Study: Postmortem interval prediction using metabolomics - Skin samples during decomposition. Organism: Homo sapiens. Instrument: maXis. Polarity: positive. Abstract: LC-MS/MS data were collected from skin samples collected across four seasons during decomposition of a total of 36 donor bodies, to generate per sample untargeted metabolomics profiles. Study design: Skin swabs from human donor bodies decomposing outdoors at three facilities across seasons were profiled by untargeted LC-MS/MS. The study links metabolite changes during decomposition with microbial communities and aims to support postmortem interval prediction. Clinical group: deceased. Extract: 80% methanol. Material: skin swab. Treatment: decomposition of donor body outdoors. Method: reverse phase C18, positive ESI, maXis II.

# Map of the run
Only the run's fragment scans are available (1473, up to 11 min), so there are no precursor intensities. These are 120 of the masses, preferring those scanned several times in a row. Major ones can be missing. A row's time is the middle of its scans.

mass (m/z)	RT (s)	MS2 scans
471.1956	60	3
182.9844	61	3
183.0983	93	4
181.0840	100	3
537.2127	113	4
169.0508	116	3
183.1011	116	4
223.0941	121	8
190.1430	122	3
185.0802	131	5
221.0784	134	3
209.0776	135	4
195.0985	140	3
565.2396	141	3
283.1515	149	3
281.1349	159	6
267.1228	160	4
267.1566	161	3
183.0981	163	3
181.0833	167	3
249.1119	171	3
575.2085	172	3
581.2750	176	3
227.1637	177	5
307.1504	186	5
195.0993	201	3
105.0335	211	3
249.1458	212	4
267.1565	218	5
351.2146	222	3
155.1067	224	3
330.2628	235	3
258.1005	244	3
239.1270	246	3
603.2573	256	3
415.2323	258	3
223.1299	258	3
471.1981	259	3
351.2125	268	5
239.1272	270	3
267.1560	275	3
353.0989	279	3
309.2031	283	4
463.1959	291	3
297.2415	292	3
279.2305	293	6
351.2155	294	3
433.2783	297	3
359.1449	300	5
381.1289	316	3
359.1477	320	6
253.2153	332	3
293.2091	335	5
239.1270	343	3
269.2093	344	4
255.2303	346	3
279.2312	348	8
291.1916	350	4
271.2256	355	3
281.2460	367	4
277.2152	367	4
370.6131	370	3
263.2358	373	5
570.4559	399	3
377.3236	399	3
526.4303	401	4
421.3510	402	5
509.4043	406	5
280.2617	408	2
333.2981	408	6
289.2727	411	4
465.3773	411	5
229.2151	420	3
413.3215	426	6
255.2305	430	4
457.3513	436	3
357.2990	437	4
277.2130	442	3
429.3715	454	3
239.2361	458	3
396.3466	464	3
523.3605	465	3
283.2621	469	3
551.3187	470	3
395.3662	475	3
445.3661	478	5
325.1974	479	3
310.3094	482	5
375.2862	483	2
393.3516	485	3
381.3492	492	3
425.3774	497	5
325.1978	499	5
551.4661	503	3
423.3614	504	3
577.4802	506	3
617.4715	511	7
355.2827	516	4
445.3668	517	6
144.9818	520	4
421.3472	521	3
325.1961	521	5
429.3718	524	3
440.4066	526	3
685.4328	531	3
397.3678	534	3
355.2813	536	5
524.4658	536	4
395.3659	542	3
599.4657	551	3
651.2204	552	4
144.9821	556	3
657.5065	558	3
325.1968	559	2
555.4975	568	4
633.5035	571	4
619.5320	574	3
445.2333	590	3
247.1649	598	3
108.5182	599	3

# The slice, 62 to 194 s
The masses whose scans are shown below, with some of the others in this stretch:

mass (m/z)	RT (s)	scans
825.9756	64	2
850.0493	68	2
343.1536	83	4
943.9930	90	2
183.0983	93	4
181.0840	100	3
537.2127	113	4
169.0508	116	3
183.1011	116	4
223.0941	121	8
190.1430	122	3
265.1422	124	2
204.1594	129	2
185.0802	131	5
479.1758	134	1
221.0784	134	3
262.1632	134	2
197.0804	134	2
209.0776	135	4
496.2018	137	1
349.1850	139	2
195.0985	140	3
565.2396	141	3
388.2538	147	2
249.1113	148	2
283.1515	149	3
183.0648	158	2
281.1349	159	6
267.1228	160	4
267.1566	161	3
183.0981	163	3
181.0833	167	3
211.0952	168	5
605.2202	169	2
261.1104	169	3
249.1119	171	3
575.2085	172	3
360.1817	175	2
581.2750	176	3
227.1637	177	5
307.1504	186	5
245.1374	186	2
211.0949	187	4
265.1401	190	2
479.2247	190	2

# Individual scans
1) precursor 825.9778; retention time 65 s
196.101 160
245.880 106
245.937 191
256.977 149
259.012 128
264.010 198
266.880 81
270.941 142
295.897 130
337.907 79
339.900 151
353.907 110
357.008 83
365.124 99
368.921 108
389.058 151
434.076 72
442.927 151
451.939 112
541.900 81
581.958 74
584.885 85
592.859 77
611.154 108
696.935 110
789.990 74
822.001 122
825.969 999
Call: Neutral losses: C5H7NO3 to 696.935. No confident formula. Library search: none.

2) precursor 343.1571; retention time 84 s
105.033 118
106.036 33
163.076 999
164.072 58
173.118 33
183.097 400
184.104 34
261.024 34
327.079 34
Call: Tentatively Di(propylene glycol) dibenzoate, CC(COCC(C)OC(=O)c1ccccc1)OC(=O)c1ccccc1 (C20H22O5, [M+H]+). (p = 0.55). Class: Benzene and substituted derivatives.
Candidates for C20H22O5 [M+H]+, with the chance of each: Di(propylene glycol) dibenzoate, CC(COCC(C)OC(=O)c1ccccc1)OC(=O)c1ccccc1 (55%); 2-(2-benzoyloxypropoxy)propyl benzoate, CC(COC(=O)c1ccccc1)OCC(C)OC(=O)c1ccccc1 (20%); 3-(3-benzoyloxypropoxy)propyl benzoate, O=C(OCCCOCCCOC(=O)c1ccccc1)c1ccccc1 (6%); 2-(1-benzoyloxypropan-2-yloxy)propyl benzoate, CC(COC(=O)c1ccccc1)OC(C)COC(=O)c1ccccc1 (6%); none of these (13%)
Peak formulas, by exact mass: 163.076 C10H11O2+; 105.033 C7H5O+

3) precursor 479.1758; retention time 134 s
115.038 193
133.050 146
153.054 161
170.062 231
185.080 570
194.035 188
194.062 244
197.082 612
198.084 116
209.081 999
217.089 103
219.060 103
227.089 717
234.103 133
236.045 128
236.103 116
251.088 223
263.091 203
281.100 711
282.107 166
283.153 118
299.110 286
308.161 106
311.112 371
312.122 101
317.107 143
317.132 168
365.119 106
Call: [M+H]+ of C20H30O13; probably Kelampayoside A, COc1cc(OC2OC(COC3OCC(O)(CO)C3O)C(O)C(O)C2O)cc(OC)c1OC or a near isomer. (p = 0.83).
Candidates for C20H30O13 [M+H]+, with the chance of each: Kelampayoside A, COc1cc(OC2OC(COC3OCC(O)(CO)C3O)C(O)C(O)C2O)cc(OC)c1OC (23%); COc1cc(OC2OC(COC3OCC(O)C(O)C3O)C(O)C(O)C2O)cc(OC)c1OC (3%); none of these (74%)
Peak formulas, by exact mass: 317.107 C10H21O11+; 311.112 C15H19O7+; 299.110 C14H19O7+; 283.153 C15H23O5+; 281.100 C14H17O6+; 263.091 C14H15O5+; 227.089 C11H15O5+; 209.081 C11H13O4+; 197.082 C10H13O4+; 185.080 C9H13O4+; 153.054 C8H9O3+; 133.050 C5H9O4+; 115.038 C5H7O3+

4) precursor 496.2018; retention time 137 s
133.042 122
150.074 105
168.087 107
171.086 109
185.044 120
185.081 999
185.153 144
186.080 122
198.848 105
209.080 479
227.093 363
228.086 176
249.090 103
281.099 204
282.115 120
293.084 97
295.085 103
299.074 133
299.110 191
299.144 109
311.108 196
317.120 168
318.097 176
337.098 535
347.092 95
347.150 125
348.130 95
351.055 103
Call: Elutes with scan 3, and together they fit one molecule, C20H30O13, as [M+H]+ there and [M+NH4]+ here. Tentatively Kelampayoside A, COc1cc(OC2OC(COC3OCC(O)(CO)C3O)C(O)C(O)C2O)cc(OC)c1OC or a related isomer (C20H30O13, [M+NH4]+). (p = 0.58).
Candidates for C20H30O13 [M+NH4]+, with the chance of each: Kelampayoside A, COc1cc(OC2OC(COC3OCC(O)(CO)C3O)C(O)C(O)C2O)cc(OC)c1OC (14%); COc1cc(OC2OC(COC3OCC(O)C(O)C3O)C(O)C(O)C2O)cc(OC)c1OC (4%); none of these (82%)
Peak formulas, by exact mass: 351.055 C12H15O12+; 348.130 C14H22NO9+; 347.150 C19H23O6+; 337.098 C9H21O13+; 317.120 C14H21O8+; 299.110 C14H19O7+; 293.084 C11H17O9+; 249.090 C17H13O2+; 228.086 C10H14NO5+; 227.093 C11H15O5+; 209.080 C11H13O4+; 185.153 C11H21O2+; 185.081 C9H13O4+; 185.044 C8H9O5+; 168.087 C5H14NO5+

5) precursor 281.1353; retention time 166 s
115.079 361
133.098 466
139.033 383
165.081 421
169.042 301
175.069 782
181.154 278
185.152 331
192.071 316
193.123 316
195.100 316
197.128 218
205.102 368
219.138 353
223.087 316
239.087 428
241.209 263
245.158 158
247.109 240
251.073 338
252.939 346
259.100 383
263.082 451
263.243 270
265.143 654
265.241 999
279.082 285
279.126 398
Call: Neutral losses: HCl to 245.158, C3H6 to 239.087. No confident formula. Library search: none.

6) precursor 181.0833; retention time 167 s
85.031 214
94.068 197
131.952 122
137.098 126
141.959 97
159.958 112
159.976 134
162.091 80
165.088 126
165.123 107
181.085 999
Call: Ion formula probably C10H13O3+. This scan alone may not settle the call.

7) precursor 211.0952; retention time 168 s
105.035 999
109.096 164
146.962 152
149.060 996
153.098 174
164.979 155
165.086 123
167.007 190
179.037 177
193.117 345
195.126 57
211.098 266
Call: [M+H]+ of C11H14O4, probably 2-(2-Hydroxyethoxy)ethyl benzoate, O=C(OCCOCCO)c1ccccc1. This scan alone may not settle the call. (p = 0.76).
Candidates for C11H14O4 [M+H]+, with the chance of each: 2-(2-Hydroxyethoxy)ethyl benzoate, O=C(OCCOCCO)c1ccccc1 (76%); none of these (24%)
Peak formulas, by exact mass: 211.098 C11H15O4+ precursor; 149.060 C9H9O2+ (*CCOC(=O)c1ccccc1); 105.035 C7H5O+ benzoyl

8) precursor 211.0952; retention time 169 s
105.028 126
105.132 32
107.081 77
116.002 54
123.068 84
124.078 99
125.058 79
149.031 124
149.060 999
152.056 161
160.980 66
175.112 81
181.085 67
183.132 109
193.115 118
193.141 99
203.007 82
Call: [M+H]+ of C11H14O4, probably 2-(2-Hydroxyethoxy)ethyl benzoate, O=C(OCCOCCO)c1ccccc1. (p = 0.77). Class: Benzene and substituted derivatives. This scan alone may not settle the call.
Candidates for C11H14O4 [M+H]+, with the chance of each: 2-(2-Hydroxyethoxy)ethyl benzoate, O=C(OCCOCCO)c1ccccc1 (77%); none of these (23%)
Peak formulas, by exact mass: 181.085 C10H13O3+ (CH2O lost); 149.060 C9H9O2+ (*CCOC(=O)c1ccccc1); 125.058 C7H9O2+ (C4H6O2 lost)

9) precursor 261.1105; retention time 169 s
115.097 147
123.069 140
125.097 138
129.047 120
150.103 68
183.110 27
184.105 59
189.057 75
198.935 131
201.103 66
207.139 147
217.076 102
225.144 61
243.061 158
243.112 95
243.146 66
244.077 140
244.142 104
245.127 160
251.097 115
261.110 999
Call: Ion formula probably C13H18NaO4+. This ion alone may not settle the call.

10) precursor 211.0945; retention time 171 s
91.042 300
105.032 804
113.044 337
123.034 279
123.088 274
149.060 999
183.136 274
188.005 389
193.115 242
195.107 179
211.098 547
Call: Tentatively 2-(2-Hydroxyethoxy)ethyl benzoate, O=C(OCCOCCO)c1ccccc1 (C11H14O4, [M+H]+).

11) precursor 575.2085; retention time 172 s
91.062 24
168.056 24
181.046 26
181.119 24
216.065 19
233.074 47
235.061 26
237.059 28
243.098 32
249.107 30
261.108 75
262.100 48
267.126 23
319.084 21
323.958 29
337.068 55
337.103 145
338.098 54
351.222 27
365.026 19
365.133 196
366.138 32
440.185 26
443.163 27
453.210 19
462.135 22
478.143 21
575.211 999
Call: Ion formula probably C27H36NaO12+. (p = 0.81).
Peak formulas, by exact mass: 575.211 C27H36NaO12+ precursor; 365.133 C20H22NaO5+; 337.103 C18H18NaO5+; 337.068 C17H14NaO6+; 267.126 C14H19O5+; 261.108 C13H18NaO4+; 249.107 C12H18NaO4+; 243.098 C13H16NaO3+; 235.061 C12H11O5+; 181.119 C9H18NaO2+; 181.046 C7H10NaO4+

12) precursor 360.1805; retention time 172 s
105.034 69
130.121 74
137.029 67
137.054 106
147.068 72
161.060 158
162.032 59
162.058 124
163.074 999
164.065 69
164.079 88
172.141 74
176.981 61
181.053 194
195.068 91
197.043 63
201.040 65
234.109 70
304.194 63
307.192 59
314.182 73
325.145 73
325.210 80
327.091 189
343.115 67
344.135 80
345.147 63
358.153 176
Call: Ion formula probably C20H26NO5+. (p = 0.60).
Candidates for C20H22O5 [M+NH4]+, with the chance of each: Di(propylene glycol) dibenzoate, CC(COCC(C)OC(=O)c1ccccc1)OC(=O)c1ccccc1 (21%); none of these (79%)
Peak formulas, by exact mass: 325.145 C20H21O4+ (H2O + NH3 lost); 304.194 C18H26NO3+ (C2O2 lost); 197.043 C9H9O5+; 163.074 C10H11O2+; 161.060 C10H9O2+; 130.121 C7H16NO+; 105.034 C7H5O+

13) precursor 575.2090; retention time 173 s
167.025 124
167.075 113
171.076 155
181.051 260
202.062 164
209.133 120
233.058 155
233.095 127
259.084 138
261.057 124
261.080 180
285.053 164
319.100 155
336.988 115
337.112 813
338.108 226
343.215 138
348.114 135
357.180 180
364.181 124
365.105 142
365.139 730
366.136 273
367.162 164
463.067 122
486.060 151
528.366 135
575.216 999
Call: Ion formula probably C27H36NaO12+. This scan alone may not settle the call. (p = 0.79).
Peak formulas, by exact mass: 575.216 C27H36NaO12+ precursor; 343.215 C18H31O6+; 261.080 C7H17O10+; 209.133 C16H17+; 181.051 C9H9O4+; 171.076 C10H12NaO+

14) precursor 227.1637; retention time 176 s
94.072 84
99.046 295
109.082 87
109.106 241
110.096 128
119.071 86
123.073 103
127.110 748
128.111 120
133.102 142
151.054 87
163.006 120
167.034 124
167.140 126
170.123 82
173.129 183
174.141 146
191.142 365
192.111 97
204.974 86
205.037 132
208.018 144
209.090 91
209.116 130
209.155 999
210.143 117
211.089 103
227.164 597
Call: Ion formula probably C13H23O3+. (p = 0.84).
Peak formulas, by exact mass: 227.164 C13H23O3+ precursor; 209.155 C13H21O2+ (H2O lost); 191.142 C13H19O+ (2 H2O lost); 133.102 C10H13+; 127.110 C8H15O+; 119.071 C5H11O3+

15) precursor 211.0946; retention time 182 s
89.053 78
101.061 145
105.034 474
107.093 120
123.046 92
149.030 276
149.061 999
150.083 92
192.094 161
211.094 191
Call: Tentatively 2-(2-Hydroxyethoxy)ethyl benzoate, O=C(OCCOCCO)c1ccccc1 (C11H14O4, [M+H]+). This scan alone may not settle the call. (p = 0.66).
Candidates for C11H14O4 [M+H]+, with the chance of each: 2-(2-Hydroxyethoxy)ethyl benzoate, O=C(OCCOCCO)c1ccccc1 (66%); none of these (34%)
Peak formulas, by exact mass: 149.061 C9H9O2+ (C2H6O2 lost); 123.046 C7H7O2+ (C4H8O2 lost); 105.034 C7H5O+; 101.061 C5H9O2+

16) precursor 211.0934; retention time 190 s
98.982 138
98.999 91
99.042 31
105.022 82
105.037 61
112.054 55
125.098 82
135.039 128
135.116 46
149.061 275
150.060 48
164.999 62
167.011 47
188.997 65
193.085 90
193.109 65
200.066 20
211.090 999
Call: Neutral losses: H2O to 193.085. Low-mass fragments fit 125.098 C8H13O+. No confident formula. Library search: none.

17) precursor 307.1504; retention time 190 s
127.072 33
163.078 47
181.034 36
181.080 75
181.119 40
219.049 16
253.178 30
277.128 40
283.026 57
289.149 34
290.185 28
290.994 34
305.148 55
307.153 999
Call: Ion formula probably C15H24NaO5+. This ion alone may not settle the call.

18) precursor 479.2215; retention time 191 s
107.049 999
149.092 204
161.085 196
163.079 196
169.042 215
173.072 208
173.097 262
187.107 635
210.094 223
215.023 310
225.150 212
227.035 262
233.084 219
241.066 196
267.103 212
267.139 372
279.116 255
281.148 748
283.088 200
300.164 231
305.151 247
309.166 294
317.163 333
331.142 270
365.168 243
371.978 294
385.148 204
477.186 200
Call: Ion formula probably C25H35O9+. This scan alone may not settle the call. Much of the strong signal is not assigned to this ion.

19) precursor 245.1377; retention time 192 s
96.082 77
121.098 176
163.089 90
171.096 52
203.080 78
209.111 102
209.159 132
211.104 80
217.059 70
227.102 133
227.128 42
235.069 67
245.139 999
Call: Composition C12H21O5+; not identified further. This scan alone may not settle the call.

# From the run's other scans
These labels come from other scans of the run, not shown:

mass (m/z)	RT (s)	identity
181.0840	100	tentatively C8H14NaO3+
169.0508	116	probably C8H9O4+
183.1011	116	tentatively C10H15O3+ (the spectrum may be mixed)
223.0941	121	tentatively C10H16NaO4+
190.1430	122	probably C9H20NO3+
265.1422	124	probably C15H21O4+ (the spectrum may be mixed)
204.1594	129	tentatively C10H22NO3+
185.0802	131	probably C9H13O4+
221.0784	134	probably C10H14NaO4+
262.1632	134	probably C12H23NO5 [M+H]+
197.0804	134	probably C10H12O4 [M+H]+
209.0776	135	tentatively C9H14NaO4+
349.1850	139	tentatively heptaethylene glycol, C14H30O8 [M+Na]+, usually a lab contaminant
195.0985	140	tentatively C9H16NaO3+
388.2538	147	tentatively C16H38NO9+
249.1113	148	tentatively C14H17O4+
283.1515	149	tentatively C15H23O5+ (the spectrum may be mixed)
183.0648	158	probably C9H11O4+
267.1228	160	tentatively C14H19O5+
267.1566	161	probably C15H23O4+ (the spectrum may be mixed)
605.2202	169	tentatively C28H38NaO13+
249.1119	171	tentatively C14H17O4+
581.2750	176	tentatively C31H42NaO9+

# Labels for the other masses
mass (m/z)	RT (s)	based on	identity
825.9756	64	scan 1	unknown
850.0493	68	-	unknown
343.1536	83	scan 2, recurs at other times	tentatively Di(propylene glycol) dibenzoate, C20H22O5 [M+H]+, usually a lab contaminant (perhaps background, or a peak's tail)
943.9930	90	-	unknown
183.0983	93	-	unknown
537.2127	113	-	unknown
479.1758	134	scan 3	likely Kelampayoside A or an isomer, C20H30O13 [M+H]+
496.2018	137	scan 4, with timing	probably [M+NH4]+ of the molecule that gives 479.1758 (likely Kelampayoside A or an isomer)
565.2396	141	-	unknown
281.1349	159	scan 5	unknown
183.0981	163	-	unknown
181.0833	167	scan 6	tentatively C10H13O3+
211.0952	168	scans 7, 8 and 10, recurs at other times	likely 2-(2-Hydroxyethoxy)ethyl benzoate, C11H14O4 [M+H]+, usually a lab contaminant (perhaps background, or a peak's tail)
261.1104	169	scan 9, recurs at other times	tentatively C13H18NaO4+ (perhaps background, or a peak's tail)
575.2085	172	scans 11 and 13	tentatively C27H36NaO12+
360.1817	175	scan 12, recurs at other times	tentatively C20H26NO5+ (perhaps background, or a peak's tail)
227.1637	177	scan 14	tentatively C13H23O3+
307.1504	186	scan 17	tentatively C15H24NaO5+
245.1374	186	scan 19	probably C12H21O5+
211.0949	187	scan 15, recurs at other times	tentatively 2-(2-Hydroxyethoxy)ethyl benzoate, C11H14O4 [M+H]+, usually a lab contaminant (perhaps background, or a peak's tail)
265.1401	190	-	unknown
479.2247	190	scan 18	tentatively C25H35O9+ (the spectrum may be mixed)

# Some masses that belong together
- At 134 s, 2 masses probably come from one molecule, likely Kelampayoside A or an isomer (C20H30O13): 479.1758 [M+H]+ and 496.2018 [M+NH4]+.